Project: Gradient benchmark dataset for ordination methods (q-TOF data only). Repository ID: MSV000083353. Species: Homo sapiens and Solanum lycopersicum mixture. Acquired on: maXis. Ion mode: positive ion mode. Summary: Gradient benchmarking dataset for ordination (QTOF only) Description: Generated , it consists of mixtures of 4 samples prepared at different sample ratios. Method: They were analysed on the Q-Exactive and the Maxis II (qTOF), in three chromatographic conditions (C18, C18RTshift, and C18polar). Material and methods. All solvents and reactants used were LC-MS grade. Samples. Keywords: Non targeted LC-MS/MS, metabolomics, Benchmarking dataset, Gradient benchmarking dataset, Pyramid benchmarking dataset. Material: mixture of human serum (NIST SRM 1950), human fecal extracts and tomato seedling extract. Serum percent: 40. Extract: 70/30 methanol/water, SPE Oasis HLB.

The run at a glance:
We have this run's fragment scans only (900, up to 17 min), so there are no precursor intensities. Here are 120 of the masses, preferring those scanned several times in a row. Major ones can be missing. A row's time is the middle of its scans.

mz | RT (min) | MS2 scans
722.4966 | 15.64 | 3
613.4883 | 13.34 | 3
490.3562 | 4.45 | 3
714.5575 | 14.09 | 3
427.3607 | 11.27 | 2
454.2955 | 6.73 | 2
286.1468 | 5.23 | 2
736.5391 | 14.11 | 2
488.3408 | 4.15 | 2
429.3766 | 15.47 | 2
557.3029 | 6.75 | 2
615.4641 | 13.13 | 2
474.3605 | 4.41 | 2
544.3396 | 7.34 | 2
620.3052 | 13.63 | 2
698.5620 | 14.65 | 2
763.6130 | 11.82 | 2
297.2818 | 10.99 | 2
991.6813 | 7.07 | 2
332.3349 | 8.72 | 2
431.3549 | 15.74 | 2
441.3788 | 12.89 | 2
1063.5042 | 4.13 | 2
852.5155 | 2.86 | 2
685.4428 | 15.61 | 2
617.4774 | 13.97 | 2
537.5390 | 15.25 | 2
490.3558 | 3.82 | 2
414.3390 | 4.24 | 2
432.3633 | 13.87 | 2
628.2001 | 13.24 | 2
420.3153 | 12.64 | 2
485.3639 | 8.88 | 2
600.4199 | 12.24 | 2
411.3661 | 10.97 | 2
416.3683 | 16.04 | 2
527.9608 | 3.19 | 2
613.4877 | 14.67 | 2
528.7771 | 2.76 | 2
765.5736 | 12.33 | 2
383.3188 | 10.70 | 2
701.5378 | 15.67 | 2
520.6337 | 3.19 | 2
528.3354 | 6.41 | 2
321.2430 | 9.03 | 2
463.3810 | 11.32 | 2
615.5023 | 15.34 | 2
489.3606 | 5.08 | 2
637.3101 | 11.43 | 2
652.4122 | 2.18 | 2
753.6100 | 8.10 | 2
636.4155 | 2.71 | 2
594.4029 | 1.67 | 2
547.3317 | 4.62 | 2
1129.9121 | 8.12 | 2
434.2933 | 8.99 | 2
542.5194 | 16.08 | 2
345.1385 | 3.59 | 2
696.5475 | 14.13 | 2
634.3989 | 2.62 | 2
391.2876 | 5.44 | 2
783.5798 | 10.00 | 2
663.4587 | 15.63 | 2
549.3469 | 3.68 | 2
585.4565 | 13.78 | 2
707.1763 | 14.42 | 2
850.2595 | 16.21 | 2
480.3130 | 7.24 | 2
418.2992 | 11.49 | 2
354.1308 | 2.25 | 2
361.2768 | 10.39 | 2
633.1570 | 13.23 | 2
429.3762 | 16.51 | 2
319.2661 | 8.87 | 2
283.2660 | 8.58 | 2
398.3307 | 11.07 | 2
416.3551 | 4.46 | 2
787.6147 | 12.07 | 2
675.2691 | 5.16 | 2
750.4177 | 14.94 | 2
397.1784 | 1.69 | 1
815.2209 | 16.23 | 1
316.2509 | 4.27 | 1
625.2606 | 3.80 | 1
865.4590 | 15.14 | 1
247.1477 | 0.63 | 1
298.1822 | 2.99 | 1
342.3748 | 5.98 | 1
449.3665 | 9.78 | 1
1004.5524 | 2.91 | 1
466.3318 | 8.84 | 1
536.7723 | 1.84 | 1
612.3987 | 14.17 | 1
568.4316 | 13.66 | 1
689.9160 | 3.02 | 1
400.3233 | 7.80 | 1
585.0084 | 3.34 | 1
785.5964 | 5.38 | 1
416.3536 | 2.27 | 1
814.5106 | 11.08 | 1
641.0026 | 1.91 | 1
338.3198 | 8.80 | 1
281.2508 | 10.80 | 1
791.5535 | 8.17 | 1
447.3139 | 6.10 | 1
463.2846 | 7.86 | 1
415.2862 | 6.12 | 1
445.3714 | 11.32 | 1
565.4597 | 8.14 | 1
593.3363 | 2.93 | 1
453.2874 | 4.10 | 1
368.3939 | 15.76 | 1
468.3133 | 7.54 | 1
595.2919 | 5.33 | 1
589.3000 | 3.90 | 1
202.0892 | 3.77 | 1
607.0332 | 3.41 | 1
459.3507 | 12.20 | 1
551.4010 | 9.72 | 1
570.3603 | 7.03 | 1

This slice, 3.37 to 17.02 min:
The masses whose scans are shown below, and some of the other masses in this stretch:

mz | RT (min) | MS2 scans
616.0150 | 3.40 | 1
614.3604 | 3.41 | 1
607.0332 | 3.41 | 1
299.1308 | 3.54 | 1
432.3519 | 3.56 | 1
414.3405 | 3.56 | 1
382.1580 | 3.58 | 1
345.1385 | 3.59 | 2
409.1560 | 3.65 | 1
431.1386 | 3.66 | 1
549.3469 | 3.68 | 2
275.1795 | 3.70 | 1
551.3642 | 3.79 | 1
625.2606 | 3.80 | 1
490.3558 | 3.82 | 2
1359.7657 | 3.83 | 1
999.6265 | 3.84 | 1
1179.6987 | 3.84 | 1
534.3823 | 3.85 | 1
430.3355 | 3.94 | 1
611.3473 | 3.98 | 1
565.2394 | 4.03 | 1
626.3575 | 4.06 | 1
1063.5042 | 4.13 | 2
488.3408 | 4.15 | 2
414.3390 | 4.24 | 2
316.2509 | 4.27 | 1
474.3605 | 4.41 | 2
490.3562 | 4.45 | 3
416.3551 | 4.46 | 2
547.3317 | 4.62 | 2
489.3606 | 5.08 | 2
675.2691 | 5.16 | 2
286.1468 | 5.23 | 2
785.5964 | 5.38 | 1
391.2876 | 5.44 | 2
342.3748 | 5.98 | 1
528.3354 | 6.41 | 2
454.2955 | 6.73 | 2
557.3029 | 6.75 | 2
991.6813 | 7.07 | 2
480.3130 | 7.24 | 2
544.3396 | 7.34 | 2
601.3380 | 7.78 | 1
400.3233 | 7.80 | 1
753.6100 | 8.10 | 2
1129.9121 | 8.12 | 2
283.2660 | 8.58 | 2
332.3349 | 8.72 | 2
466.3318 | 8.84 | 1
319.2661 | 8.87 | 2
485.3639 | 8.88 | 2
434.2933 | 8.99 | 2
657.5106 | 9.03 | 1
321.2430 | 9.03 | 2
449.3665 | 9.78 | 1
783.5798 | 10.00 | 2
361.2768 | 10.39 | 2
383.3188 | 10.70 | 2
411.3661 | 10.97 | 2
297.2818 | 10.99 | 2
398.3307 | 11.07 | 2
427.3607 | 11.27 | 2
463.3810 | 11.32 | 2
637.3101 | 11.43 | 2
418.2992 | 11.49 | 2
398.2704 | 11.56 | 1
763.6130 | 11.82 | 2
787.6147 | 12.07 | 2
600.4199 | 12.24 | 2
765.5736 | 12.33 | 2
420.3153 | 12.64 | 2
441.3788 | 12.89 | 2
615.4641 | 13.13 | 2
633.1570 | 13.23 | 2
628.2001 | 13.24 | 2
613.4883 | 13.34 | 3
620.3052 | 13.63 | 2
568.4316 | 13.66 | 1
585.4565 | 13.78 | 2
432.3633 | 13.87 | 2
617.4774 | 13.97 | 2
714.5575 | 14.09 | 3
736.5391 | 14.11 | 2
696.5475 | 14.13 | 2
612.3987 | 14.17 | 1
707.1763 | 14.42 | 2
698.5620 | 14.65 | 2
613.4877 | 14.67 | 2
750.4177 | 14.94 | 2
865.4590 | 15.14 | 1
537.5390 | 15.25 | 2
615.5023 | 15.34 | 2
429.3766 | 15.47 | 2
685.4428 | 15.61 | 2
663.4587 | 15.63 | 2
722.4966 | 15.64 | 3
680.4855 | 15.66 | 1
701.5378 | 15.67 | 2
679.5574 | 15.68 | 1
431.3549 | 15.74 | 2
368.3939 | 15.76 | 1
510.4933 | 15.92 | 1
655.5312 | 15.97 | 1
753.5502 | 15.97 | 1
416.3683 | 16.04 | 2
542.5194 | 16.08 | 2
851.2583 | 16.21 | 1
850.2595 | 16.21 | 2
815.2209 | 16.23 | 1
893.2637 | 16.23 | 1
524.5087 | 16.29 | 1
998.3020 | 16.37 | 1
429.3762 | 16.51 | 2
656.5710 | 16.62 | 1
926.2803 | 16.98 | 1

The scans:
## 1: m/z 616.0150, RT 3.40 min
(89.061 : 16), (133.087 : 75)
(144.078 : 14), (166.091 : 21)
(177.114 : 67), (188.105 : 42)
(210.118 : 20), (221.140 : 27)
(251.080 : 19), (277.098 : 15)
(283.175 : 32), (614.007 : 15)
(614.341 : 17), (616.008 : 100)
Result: Fragments with one fitting formula: 133.087 C6H13O3+, 89.061 C4H9O2+.

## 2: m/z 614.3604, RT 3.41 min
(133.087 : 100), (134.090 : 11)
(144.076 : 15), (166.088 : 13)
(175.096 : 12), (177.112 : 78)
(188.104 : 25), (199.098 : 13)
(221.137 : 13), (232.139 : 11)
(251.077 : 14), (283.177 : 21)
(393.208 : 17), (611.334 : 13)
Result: Fragments with one fitting formula: 166.088 C9H12NO2+.

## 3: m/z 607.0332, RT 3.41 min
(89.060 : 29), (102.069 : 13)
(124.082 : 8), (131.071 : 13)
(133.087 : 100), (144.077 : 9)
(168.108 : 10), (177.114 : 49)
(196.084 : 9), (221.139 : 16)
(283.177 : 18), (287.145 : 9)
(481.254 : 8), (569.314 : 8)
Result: Fragments with one fitting formula: 144.077 C5H10N3O2+, 133.087 C6H13O3+, 89.060 C4H9O2+.

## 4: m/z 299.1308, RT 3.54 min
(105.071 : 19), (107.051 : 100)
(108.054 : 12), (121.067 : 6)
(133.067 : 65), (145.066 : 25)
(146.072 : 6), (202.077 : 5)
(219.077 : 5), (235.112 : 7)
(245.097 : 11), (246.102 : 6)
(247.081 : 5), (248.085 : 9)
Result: Ion formula C18H19O4+; adduct and structure open. A better scan would help confirm this.
Annotated peaks:
105.071 C8H9+
107.051 C7H7O+
145.066 C10H9O+
235.112 C17H15O+ (loss of CH2O2 + H2O)
245.097 C18H13O+ (loss of 3 H2O)
Ranked candidates for C18H18O4 [M+H]+:
Enterolactone, O=C1OCC(Cc2cccc(O)c2)C1Cc1cccc(O)c1: 0.21
3,4-bis[(4-hydroxyphenyl)methyl]oxolan-2-one, O=C1OCC(Cc2ccc(O)cc2)C1Cc1ccc(O)cc1: 0.06
something else: 0.73

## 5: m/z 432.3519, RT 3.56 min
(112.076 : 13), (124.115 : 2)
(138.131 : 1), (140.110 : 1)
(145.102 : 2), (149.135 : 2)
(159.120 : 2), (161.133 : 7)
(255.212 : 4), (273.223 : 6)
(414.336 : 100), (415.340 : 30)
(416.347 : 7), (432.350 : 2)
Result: Tentative composition C27H46NO3+. A better scan would help confirm this.

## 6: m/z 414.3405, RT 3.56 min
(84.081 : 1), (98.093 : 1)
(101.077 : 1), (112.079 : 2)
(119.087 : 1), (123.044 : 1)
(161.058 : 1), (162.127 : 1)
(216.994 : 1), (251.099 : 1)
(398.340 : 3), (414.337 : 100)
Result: Tentative composition C27H44NO2+. A better scan would help confirm this.

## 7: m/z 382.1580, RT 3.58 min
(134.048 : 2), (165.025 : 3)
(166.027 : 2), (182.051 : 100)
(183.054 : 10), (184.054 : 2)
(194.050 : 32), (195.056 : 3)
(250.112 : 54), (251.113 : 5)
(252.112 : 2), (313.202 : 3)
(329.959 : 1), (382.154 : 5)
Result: [M+H]+ of C16H23N5O4S, probably CSc1nc(NCC=C(C)C)c2ncn(C3OC(CO)C(O)C3O)c2n1. Likely class: Purine nucleosides.
Annotated peaks:
182.051 C6H8N5S+
250.112 C10H20NO4S+
382.154 precursor
Ranked candidates for C16H23N5O4S [M+H]+:
CSc1nc(NCC=C(C)C)c2ncn(C3OC(CO)C(O)C3O)c2n1: 0.74
something else: 0.26

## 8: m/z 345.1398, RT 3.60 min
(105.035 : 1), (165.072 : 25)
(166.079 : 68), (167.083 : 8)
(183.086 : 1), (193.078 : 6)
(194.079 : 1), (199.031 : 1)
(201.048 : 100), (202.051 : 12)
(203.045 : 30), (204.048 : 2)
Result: [M+H]+ of C19H21ClN2O2, probably De(carboxymethoxy) cetirizine acetic acid, O=C(O)CN1CCN(C(c2ccccc2)c2ccc(Cl)cc2)CC1. Likely class: Benzene and substituted derivatives.
Annotated peaks:
165.072 C13H9+
166.079 C13H10+•
193.078 C13H9N2+
201.048 C13H10Cl+ (piece *C(c1ccccc1)c1ccc(Cl)cc1)
Ranked candidates for C19H21ClN2O2 [M+H]+:
De(carboxymethoxy) cetirizine acetic acid, O=C(O)CN1CCN(C(c2ccccc2)c2ccc(Cl)cc2)CC1: 0.78
something else: 0.22

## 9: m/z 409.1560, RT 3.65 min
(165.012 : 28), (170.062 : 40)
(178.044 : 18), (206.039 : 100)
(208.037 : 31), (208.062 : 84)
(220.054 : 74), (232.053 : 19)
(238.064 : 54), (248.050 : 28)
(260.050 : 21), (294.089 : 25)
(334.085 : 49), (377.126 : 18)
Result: C20H25ClN2O5, seen as [M+H]+; assigned to amlodipine, CCOC(=O)C1=C(COCCN)NC(C)=C(C(=O)OC)C1c1ccccc1Cl.
Annotated peaks:
165.012 C9H6ClO+
170.062 C11H8NO+
178.044 C10H9ClN+
206.039 C11H9ClNO+
208.037 C10H8O5+•
208.062 C10H10NO4+
220.054 C12H11ClNO+
232.053 C13H11ClNO+
238.064 C12H13ClNO2+
248.050 C13H11ClNO2+
260.050 C14H11ClNO2+
334.085 C17H17ClNO4+ (piece *C1=C(C(=O)OCC)C(c2ccccc2Cl)C(C(=O)OC)=C(C)N1)
Ranked candidates for C20H25ClN2O5 [M+H]+:
amlodipine, CCOC(=O)C1=C(COCCN)NC(C)=C(C(=O)OC)C1c1ccccc1Cl: 0.97
something else: 0.03

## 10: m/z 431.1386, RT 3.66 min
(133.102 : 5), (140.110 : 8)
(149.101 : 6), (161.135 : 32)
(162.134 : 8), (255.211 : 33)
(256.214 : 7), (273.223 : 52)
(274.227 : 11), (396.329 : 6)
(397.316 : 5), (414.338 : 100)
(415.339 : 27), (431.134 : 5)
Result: Comes out with scan 9, and the two masses fit one molecule, C20H25ClN2O5, as [M+H]+ there and [M+Na]+ here. The ion is then C20H25ClN2NaO5+.

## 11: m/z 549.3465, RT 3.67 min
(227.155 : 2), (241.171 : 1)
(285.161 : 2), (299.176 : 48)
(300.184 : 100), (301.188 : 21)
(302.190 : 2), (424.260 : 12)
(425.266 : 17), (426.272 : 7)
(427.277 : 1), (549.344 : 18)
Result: Ion C32H45N4O4+, likely [M+H]+ of C32H44N4O4; structure open. Likely class: Tetrapyrroles and derivatives. A better scan would help confirm this.
Annotated peaks:
299.176 C18H23N2O2+
300.184 C18H24N2O2+•
549.344 precursor

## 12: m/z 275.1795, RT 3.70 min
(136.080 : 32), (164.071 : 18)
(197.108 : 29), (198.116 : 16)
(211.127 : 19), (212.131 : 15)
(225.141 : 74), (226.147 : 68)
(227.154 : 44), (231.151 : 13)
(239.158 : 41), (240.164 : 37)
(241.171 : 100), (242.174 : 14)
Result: Probably not a sample metabolite as such: calcium adduct ion, CaC13H28N2Na+.

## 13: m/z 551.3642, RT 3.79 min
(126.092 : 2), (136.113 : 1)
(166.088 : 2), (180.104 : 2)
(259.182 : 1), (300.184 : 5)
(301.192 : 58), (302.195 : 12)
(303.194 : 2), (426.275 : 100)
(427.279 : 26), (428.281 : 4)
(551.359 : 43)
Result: Tentative composition C32H47N4O4+.

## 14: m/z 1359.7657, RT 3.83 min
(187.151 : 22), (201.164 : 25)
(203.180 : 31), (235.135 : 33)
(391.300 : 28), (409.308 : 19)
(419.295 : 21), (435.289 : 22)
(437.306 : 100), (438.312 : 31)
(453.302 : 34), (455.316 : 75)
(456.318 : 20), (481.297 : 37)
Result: [M+H]+ of C72H110O24; probably Coreanoside F1, CC1CCC2(C(=O)OC3OC(CO)C(O)C(O)C3O)CCC3(C)C(=CCC4C5(C)CC(O)C(O)C(C)(C(=O)OC6C(O)CC7(C)C(CCC8(C)C7CC=C7C9C(C(=O)OC%10OC(CO)C(O)C(O)C%10O)(CCC(C)C9(C)O)CCC78C)C6(CO)C(=O)O)C5CCC43C)C2C1(C)O or a near isomer.
Annotated peaks:
187.151 C14H19+
201.164 C15H21+
203.180 C15H23+
235.135 C14H19O3+
437.306 C29H41O3+
453.302 C29H41O4+
455.316 C29H43O4+
481.297 C30H41O5+
Ranked candidates for C72H110O24 [M+H]+:
Coreanoside F1, CC1CCC2(C(=O)OC3OC(CO)C(O)C(O)C3O)CCC3(C)C(=CCC4C5(C)CC(O)C(O)C(C)(C(=O)OC6C(O)CC7(C)C(CCC8(C)C7CC=C7C9C(C(=O)OC%10OC(CO)C(O)C(O)C%10O)(CCC(C)C9(C)O)CCC78C)C6(CO)C(=O)O)C5CCC43C)C2C1(C)O: 0.26
CC1(C)CCC2(C(=O)OC3OC(CO)C(O)C(O)C3O)CCC3(C)C(=CCC4C5(C)CC(O)C(O)C(C)(C(=O)OC6C(O)CC7(C)C(CCC8(C)C7CC=C7C9C(O)C(C)(C)CCC9(C(=O)OC9OC(CO)C(O)C(O)C9O)CCC78C)C6(CO)C(=O)O)C5CCC43C)C2C1O: 0.07
something else: 0.67

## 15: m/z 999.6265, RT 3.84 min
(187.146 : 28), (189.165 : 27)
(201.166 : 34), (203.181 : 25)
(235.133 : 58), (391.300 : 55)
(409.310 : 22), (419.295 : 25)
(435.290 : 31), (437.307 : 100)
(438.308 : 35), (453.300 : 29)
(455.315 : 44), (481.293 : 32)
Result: Unknown.

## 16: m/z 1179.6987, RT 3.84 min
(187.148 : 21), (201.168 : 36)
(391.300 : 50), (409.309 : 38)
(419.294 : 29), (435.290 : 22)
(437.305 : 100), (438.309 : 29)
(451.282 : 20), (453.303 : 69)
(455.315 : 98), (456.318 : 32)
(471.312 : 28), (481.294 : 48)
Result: No annotation.

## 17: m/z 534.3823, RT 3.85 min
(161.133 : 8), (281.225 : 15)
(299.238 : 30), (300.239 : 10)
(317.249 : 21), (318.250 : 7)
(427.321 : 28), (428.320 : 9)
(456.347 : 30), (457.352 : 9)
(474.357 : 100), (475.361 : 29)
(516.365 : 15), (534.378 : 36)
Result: Ion formula C31H52NO6+; adduct and structure open. A better scan would help confirm this.

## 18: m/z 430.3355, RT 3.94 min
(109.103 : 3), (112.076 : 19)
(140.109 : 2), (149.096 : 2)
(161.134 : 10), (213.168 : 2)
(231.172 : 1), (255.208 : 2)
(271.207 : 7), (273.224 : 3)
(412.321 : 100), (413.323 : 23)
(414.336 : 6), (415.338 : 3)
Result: Ion formula C27H44NO3+; adduct and structure open. A better scan would help confirm this.

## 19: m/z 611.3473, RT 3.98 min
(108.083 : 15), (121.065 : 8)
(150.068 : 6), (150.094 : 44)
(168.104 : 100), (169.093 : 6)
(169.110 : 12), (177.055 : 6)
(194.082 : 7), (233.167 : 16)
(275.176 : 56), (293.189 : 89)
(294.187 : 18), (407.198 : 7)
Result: Ion C33H47N4O7+, likely [M+H]+ of C33H46N4O7; structure open. A better scan would help confirm this.
Annotated peaks:
121.065 C8H9O+
168.104 C9H14NO2+
169.110 C7H13N4O+
177.055 C10H9O3+
194.082 C10H12NO3+
233.167 C14H21N2O+
293.189 C16H25N2O3+
294.187 C20H24NO+

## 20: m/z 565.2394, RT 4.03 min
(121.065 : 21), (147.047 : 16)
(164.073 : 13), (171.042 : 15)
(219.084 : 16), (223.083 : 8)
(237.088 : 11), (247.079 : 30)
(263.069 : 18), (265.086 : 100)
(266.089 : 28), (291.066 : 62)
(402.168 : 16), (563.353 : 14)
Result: Ion formula C34H33N2O6+; adduct and structure open. A better scan would help confirm this.

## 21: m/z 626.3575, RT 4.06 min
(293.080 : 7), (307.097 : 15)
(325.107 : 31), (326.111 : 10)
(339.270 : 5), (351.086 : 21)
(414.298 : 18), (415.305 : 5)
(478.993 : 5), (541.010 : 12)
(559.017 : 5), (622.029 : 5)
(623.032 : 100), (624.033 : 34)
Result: Tentative composition C32H52NO11+. A better scan would help confirm this. Some main peaks are unassigned, so the spectrum may be mixed.

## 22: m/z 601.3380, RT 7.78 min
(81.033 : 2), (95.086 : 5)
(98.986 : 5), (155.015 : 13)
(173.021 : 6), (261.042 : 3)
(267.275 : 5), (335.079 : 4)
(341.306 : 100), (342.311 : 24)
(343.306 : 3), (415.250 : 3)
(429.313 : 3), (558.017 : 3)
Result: Probably LPI 18:0, C27H53O12P, as [M+H]+. A better scan would help confirm this.
Annotated peaks:
95.086 C7H11+
98.986 H4O4P+
341.306 C21H41O3+

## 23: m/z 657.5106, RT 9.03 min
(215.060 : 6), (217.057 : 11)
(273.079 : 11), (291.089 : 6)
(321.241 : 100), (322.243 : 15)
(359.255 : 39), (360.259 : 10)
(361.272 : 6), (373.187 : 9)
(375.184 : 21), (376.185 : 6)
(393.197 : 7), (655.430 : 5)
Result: Ranked ion formulas (unconfirmed): C36H69N2O8+, score 0.11.

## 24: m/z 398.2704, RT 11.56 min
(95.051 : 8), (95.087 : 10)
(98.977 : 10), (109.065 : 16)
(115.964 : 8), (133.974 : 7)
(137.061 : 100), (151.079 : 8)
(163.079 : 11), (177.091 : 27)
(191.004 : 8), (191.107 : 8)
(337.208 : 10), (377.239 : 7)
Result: Fragments with one fitting formula: 95.087 C7H11+, 95.051 C6H7O+.

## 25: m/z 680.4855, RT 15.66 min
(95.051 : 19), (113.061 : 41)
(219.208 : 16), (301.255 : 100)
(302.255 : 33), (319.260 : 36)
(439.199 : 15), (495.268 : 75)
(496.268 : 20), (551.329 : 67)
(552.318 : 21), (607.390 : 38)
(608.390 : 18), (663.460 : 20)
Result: Tentatively Tris(2,4-di-tert-butylphenyl)phosphate, CC(C)(C)c1ccc(OP(=O)(Oc2ccc(C(C)(C)C)cc2C(C)(C)C)Oc2ccc(C(C)(C)C)cc2C(C)(C)C)c(C(C)(C)C)c1 or a related isomer (C42H63O4P, [M+NH4]+).

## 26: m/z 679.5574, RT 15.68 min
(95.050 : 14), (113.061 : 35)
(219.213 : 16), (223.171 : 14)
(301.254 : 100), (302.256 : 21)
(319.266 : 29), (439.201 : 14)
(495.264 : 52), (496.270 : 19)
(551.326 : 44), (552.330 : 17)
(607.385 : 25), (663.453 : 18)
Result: Fragments with one fitting formula: 113.061 C6H9O2+.

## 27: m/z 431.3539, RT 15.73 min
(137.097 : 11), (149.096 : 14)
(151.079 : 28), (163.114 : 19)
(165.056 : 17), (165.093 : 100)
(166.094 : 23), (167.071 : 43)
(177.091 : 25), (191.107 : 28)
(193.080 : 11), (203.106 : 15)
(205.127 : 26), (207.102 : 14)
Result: Tentative composition C28H47O3+. A better scan would help confirm this.
Annotated peaks:
137.097 C9H13O+
149.096 C10H13O+
165.056 C9H9O3+
165.093 C10H13O2+
167.071 C9H11O3+
191.107 C12H15O2+
207.102 C12H15O3+

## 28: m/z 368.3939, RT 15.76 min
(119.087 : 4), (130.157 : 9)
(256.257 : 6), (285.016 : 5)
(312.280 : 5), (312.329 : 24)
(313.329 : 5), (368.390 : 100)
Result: Ion C24H50NO+, likely [M+H]+ of C24H49NO; structure open.

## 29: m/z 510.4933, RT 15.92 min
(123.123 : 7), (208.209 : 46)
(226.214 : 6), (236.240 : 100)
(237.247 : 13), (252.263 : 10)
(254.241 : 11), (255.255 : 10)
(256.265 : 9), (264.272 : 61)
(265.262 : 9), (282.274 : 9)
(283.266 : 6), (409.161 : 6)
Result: Tentatively the lipid Cer 32:1;O2 (C32H63NO3, [M+H]+). A better scan would help confirm this.
Annotated peaks:
236.240 C16H30N+
256.265 C16H34NO+
264.272 C18H34N+
283.266 C18H35O2+

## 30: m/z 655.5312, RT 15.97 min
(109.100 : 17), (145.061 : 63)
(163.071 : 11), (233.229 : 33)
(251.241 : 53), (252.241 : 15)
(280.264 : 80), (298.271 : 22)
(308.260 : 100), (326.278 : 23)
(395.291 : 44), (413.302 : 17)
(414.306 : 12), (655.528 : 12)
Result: Tentatively CC(C)CCCCCCCCCCCC(=O)OC(CCCCCCCCCCCC(C)C)CC(=O)NCC(=O)NC(CO)C(=O)O or a related isomer (C37H70N2O7, [M+H]+). Likely class: Carboxylic acids and derivatives.
Annotated peaks:
145.061 C5H9N2O3+
233.229 C17H29+
308.260 C19H34NO2+
413.302 C22H41N2O5+
655.528 precursor
Ranked candidates for C37H70N2O7 [M+H]+:
CC(C)CCCCCCCCCCCC(=O)OC(CCCCCCCCCCCC(C)C)CC(=O)NCC(=O)NC(CO)C(=O)O: 0.37
NAGlySer 15:0/17:0, CCCCCCCCCCCCCCC(=O)OC(CCCCCCCC)CCCCCCCC(=O)NCC(=O)NC(CO)C(=O)O: 0.05
something else: 0.58

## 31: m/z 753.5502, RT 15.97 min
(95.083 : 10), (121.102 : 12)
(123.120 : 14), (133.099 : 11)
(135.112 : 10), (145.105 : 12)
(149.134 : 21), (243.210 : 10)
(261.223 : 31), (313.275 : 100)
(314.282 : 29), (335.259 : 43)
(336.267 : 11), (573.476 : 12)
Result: Probably PA 40:4, C43H77O8P, as [M+H]+.
Annotated peaks:
121.102 C9H13+
149.134 C11H17+
261.223 C18H29O+
313.275 C19H37O3+
335.259 C21H35O3+
336.267 C21H36O3+•

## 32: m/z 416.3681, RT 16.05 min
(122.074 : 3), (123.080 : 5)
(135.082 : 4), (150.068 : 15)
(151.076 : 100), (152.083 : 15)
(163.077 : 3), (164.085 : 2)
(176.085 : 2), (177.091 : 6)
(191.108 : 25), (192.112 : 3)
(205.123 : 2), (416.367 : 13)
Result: Ranked ion formulas (unconfirmed): C24H51NO2P+, score 0.11.

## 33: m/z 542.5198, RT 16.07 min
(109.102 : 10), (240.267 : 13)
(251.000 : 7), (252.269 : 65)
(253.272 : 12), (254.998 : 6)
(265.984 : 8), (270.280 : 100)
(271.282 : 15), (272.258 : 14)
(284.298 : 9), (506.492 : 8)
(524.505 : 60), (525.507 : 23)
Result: Probably Cer 33:0;O3, C33H67NO4, as [M+H]+. A better scan would help confirm this.
Annotated peaks:
109.102 C8H13+
270.280 C17H36NO+
284.298 C18H38NO+
524.505 C33H66NO3+ (loss of H2O)

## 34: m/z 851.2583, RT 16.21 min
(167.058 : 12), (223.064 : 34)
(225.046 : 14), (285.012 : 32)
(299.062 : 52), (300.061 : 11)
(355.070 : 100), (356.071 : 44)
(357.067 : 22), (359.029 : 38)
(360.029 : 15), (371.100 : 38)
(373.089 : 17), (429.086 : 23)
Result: Likely siloxane background ion.

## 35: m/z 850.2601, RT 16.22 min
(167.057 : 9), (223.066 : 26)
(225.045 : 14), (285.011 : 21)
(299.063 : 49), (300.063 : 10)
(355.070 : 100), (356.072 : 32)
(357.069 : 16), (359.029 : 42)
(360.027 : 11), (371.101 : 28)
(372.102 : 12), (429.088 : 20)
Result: Likely siloxane background ion.

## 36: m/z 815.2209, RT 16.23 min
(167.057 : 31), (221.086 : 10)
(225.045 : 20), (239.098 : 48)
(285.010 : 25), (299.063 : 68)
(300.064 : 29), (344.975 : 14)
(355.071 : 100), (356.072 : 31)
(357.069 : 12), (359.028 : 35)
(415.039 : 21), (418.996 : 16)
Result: Likely siloxane background ion.

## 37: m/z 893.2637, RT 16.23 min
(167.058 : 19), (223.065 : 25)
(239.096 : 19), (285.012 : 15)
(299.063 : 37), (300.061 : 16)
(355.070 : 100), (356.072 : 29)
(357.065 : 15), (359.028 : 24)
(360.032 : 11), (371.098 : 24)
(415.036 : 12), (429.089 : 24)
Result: Likely siloxane background ion.

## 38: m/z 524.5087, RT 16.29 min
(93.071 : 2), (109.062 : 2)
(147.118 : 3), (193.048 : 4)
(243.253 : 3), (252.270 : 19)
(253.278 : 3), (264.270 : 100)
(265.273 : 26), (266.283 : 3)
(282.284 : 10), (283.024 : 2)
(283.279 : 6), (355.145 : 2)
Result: Tentatively the lipid Cer 33:1;O2 (C33H65NO3, [M+H]+).
Annotated peaks:
252.270 C17H34N+
264.270 C18H34N+

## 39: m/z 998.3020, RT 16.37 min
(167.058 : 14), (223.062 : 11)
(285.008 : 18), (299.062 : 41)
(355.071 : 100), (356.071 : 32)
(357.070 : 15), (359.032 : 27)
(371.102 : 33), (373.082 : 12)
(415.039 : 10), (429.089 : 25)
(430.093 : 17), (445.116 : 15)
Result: Likely siloxane background ion.

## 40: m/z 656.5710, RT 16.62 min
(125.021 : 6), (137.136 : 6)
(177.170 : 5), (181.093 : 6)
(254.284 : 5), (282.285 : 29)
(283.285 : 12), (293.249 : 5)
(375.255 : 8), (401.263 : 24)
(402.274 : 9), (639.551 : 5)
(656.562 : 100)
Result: Tentative composition C42H74NO4+. A better scan would help confirm this.

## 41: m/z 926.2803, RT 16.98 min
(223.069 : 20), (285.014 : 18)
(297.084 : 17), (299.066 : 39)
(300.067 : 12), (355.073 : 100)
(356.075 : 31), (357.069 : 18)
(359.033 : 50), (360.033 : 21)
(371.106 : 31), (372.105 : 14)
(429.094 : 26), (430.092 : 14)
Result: Likely siloxane background ion.

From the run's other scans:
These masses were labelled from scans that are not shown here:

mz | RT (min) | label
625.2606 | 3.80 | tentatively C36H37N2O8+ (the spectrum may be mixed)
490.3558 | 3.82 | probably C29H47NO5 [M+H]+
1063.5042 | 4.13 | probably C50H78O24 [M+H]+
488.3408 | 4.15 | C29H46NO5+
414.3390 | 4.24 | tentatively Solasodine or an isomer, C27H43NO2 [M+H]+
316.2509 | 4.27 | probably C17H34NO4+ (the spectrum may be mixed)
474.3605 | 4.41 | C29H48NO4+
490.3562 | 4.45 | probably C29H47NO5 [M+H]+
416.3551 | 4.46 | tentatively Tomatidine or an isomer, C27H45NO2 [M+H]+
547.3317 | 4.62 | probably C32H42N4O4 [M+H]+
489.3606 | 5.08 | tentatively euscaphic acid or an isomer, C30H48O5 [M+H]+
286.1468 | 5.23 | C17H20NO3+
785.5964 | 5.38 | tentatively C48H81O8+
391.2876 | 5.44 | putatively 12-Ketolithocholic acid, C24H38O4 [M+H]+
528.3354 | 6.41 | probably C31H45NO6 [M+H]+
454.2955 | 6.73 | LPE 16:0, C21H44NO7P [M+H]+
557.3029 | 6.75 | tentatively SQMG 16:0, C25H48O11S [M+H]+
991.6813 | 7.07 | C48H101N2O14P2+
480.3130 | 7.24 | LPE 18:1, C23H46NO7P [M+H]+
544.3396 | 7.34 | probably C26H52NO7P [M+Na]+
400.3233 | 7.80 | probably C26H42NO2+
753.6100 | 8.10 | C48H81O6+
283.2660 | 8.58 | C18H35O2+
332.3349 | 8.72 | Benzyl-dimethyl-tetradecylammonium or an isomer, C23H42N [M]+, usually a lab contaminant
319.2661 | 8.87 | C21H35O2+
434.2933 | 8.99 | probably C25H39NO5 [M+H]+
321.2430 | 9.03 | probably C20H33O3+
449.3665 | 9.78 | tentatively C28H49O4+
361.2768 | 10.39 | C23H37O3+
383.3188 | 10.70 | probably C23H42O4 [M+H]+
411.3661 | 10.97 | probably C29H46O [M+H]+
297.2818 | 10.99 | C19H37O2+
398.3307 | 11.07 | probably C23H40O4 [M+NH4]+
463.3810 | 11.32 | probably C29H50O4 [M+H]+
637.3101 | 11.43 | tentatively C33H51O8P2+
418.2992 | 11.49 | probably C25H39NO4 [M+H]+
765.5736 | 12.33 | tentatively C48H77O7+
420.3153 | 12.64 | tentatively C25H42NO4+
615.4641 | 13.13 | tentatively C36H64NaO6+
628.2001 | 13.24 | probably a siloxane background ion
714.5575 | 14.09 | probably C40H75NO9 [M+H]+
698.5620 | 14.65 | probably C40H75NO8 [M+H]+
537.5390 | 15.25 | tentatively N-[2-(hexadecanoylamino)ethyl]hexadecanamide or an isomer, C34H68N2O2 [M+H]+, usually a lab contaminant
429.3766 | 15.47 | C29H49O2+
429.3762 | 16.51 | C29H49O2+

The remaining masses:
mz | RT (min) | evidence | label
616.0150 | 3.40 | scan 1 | not assigned
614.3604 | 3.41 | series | likely an ethoxylated polymer, one of a series 44.026 Da apart in neutral mass
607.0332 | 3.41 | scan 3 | not assigned
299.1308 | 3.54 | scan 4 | probably C18H19O4+
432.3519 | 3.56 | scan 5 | tentatively C27H46NO3+
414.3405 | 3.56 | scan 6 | tentatively C27H44NO2+
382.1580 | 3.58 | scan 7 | likely CSc1nc(NCC=C(C)C)c2ncn(C3OC(CO)C(O)C3O)c2n1, C16H23N5O4S [M+H]+
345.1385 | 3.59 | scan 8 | likely De(carboxymethoxy) cetirizine acetic acid, C19H21ClN2O2 [M+H]+
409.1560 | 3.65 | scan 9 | amlodipine, C20H25ClN2O5 [M+H]+
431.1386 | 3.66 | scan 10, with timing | probably [M+Na]+ of the molecule that gives 409.1560 (amlodipine)
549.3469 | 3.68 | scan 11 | probably C32H44N4O4 [M+H]+
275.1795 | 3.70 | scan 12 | probably a calcium adduct ion
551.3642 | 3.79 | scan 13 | tentatively C32H47N4O4+
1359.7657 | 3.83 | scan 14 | likely Coreanoside F1 or an isomer, C72H110O24 [M+H]+
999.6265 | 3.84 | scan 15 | not assigned
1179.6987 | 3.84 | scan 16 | not assigned
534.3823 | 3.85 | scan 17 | probably C31H52NO6+
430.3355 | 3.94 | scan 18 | probably C27H44NO3+
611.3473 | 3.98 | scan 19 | probably C33H46N4O7 [M+H]+
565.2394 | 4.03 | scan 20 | probably C34H33N2O6+
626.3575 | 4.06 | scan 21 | tentatively C32H52NO11+ (the spectrum may be mixed)
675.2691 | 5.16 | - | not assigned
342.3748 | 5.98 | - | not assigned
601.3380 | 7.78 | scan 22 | likely LPI 18:0, C27H53O12P [M+H]+
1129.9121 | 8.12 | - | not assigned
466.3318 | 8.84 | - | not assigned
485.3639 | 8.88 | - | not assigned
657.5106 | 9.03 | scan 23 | not assigned
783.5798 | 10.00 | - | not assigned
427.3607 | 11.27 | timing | probably [M+H-2H2O]+ of the molecule that gives 463.3810 (C29H50O4)
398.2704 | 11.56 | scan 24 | not assigned
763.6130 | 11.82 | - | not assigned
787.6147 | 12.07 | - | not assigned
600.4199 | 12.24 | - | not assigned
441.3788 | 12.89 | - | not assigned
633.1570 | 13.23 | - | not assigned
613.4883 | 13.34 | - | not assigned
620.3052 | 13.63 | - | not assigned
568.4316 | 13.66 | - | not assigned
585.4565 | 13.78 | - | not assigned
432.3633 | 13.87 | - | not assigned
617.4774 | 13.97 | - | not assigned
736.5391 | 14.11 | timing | probably [M+Na]+ of the molecule that gives 714.5575 (C40H75NO9)
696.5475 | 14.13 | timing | probably [M+H-H2O]+ of the molecule that gives 714.5575 (C40H75NO9)
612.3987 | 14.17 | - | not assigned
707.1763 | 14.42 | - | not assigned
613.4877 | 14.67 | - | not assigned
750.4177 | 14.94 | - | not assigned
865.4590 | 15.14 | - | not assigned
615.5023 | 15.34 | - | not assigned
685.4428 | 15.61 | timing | probably [M+Na]+ of the molecule that gives 680.4855 (tentatively Tris(2,4-di-tert-butylphenyl)phosphate or an isomer), usually a lab contaminant
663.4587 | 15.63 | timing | probably [M+H]+ of the molecule that gives 680.4855 (tentatively Tris(2,4-di-tert-butylphenyl)phosphate or an isomer), usually a lab contaminant
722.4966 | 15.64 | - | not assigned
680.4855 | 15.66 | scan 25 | tentatively Tris(2,4-di-tert-butylphenyl)phosphate or an isomer, C42H63O4P [M+NH4]+, usually a lab contaminant
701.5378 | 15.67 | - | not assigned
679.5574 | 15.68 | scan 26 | not assigned
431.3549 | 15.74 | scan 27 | tentatively C28H47O3+
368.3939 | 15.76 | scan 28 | probably C24H49NO [M+H]+
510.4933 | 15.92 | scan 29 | tentatively Cer 32:1;O2, C32H63NO3 [M+H]+
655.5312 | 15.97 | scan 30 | tentatively CC(C)CCCCCCCCCCCC(=O)OC(CCCCCCCCCCCC(C)C)CC(=O)NCC(=O)NC(CO)C(=O)O or an isomer, C37H70N2O7 [M+H]+
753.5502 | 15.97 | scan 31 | likely PA 40:4, C43H77O8P [M+H]+
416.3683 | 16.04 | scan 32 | not assigned
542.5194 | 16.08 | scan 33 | likely Cer 33:0;O3, C33H67NO4 [M+H]+
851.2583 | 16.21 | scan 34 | probably a siloxane background ion
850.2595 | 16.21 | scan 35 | probably a siloxane background ion
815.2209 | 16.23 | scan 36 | probably a siloxane background ion
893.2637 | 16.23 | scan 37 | probably a siloxane background ion
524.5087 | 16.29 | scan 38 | tentatively Cer 33:1;O2, C33H65NO3 [M+H]+
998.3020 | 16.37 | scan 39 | probably a siloxane background ion
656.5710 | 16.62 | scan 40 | tentatively C42H74NO4+
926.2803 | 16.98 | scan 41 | probably a siloxane background ion

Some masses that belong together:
- At 3.65 min, 2 masses probably come from one molecule, amlodipine (C20H25ClN2O5): 409.1560 [M+H]+ and 431.1386 [M+Na]+.
- At 11.32 min, 2 masses probably come from one molecule, C29H50O4: 463.3810 [M+H]+ and 427.3607 [M+H-2H2O]+.
- At 14.09 min, 3 masses probably come from one molecule, C40H75NO9: 714.5575 [M+H]+, 736.5391 [M+Na]+ and 696.5475 [M+H-H2O]+.
- At 15.66 min, 3 masses probably come from one molecule, tentatively Tris(2,4-di-tert-butylphenyl)phosphate or an isomer (C42H63O4P), usually a lab contaminant: 680.4855 [M+NH4]+, 663.4587 [M+H]+ and 685.4428 [M+Na]+.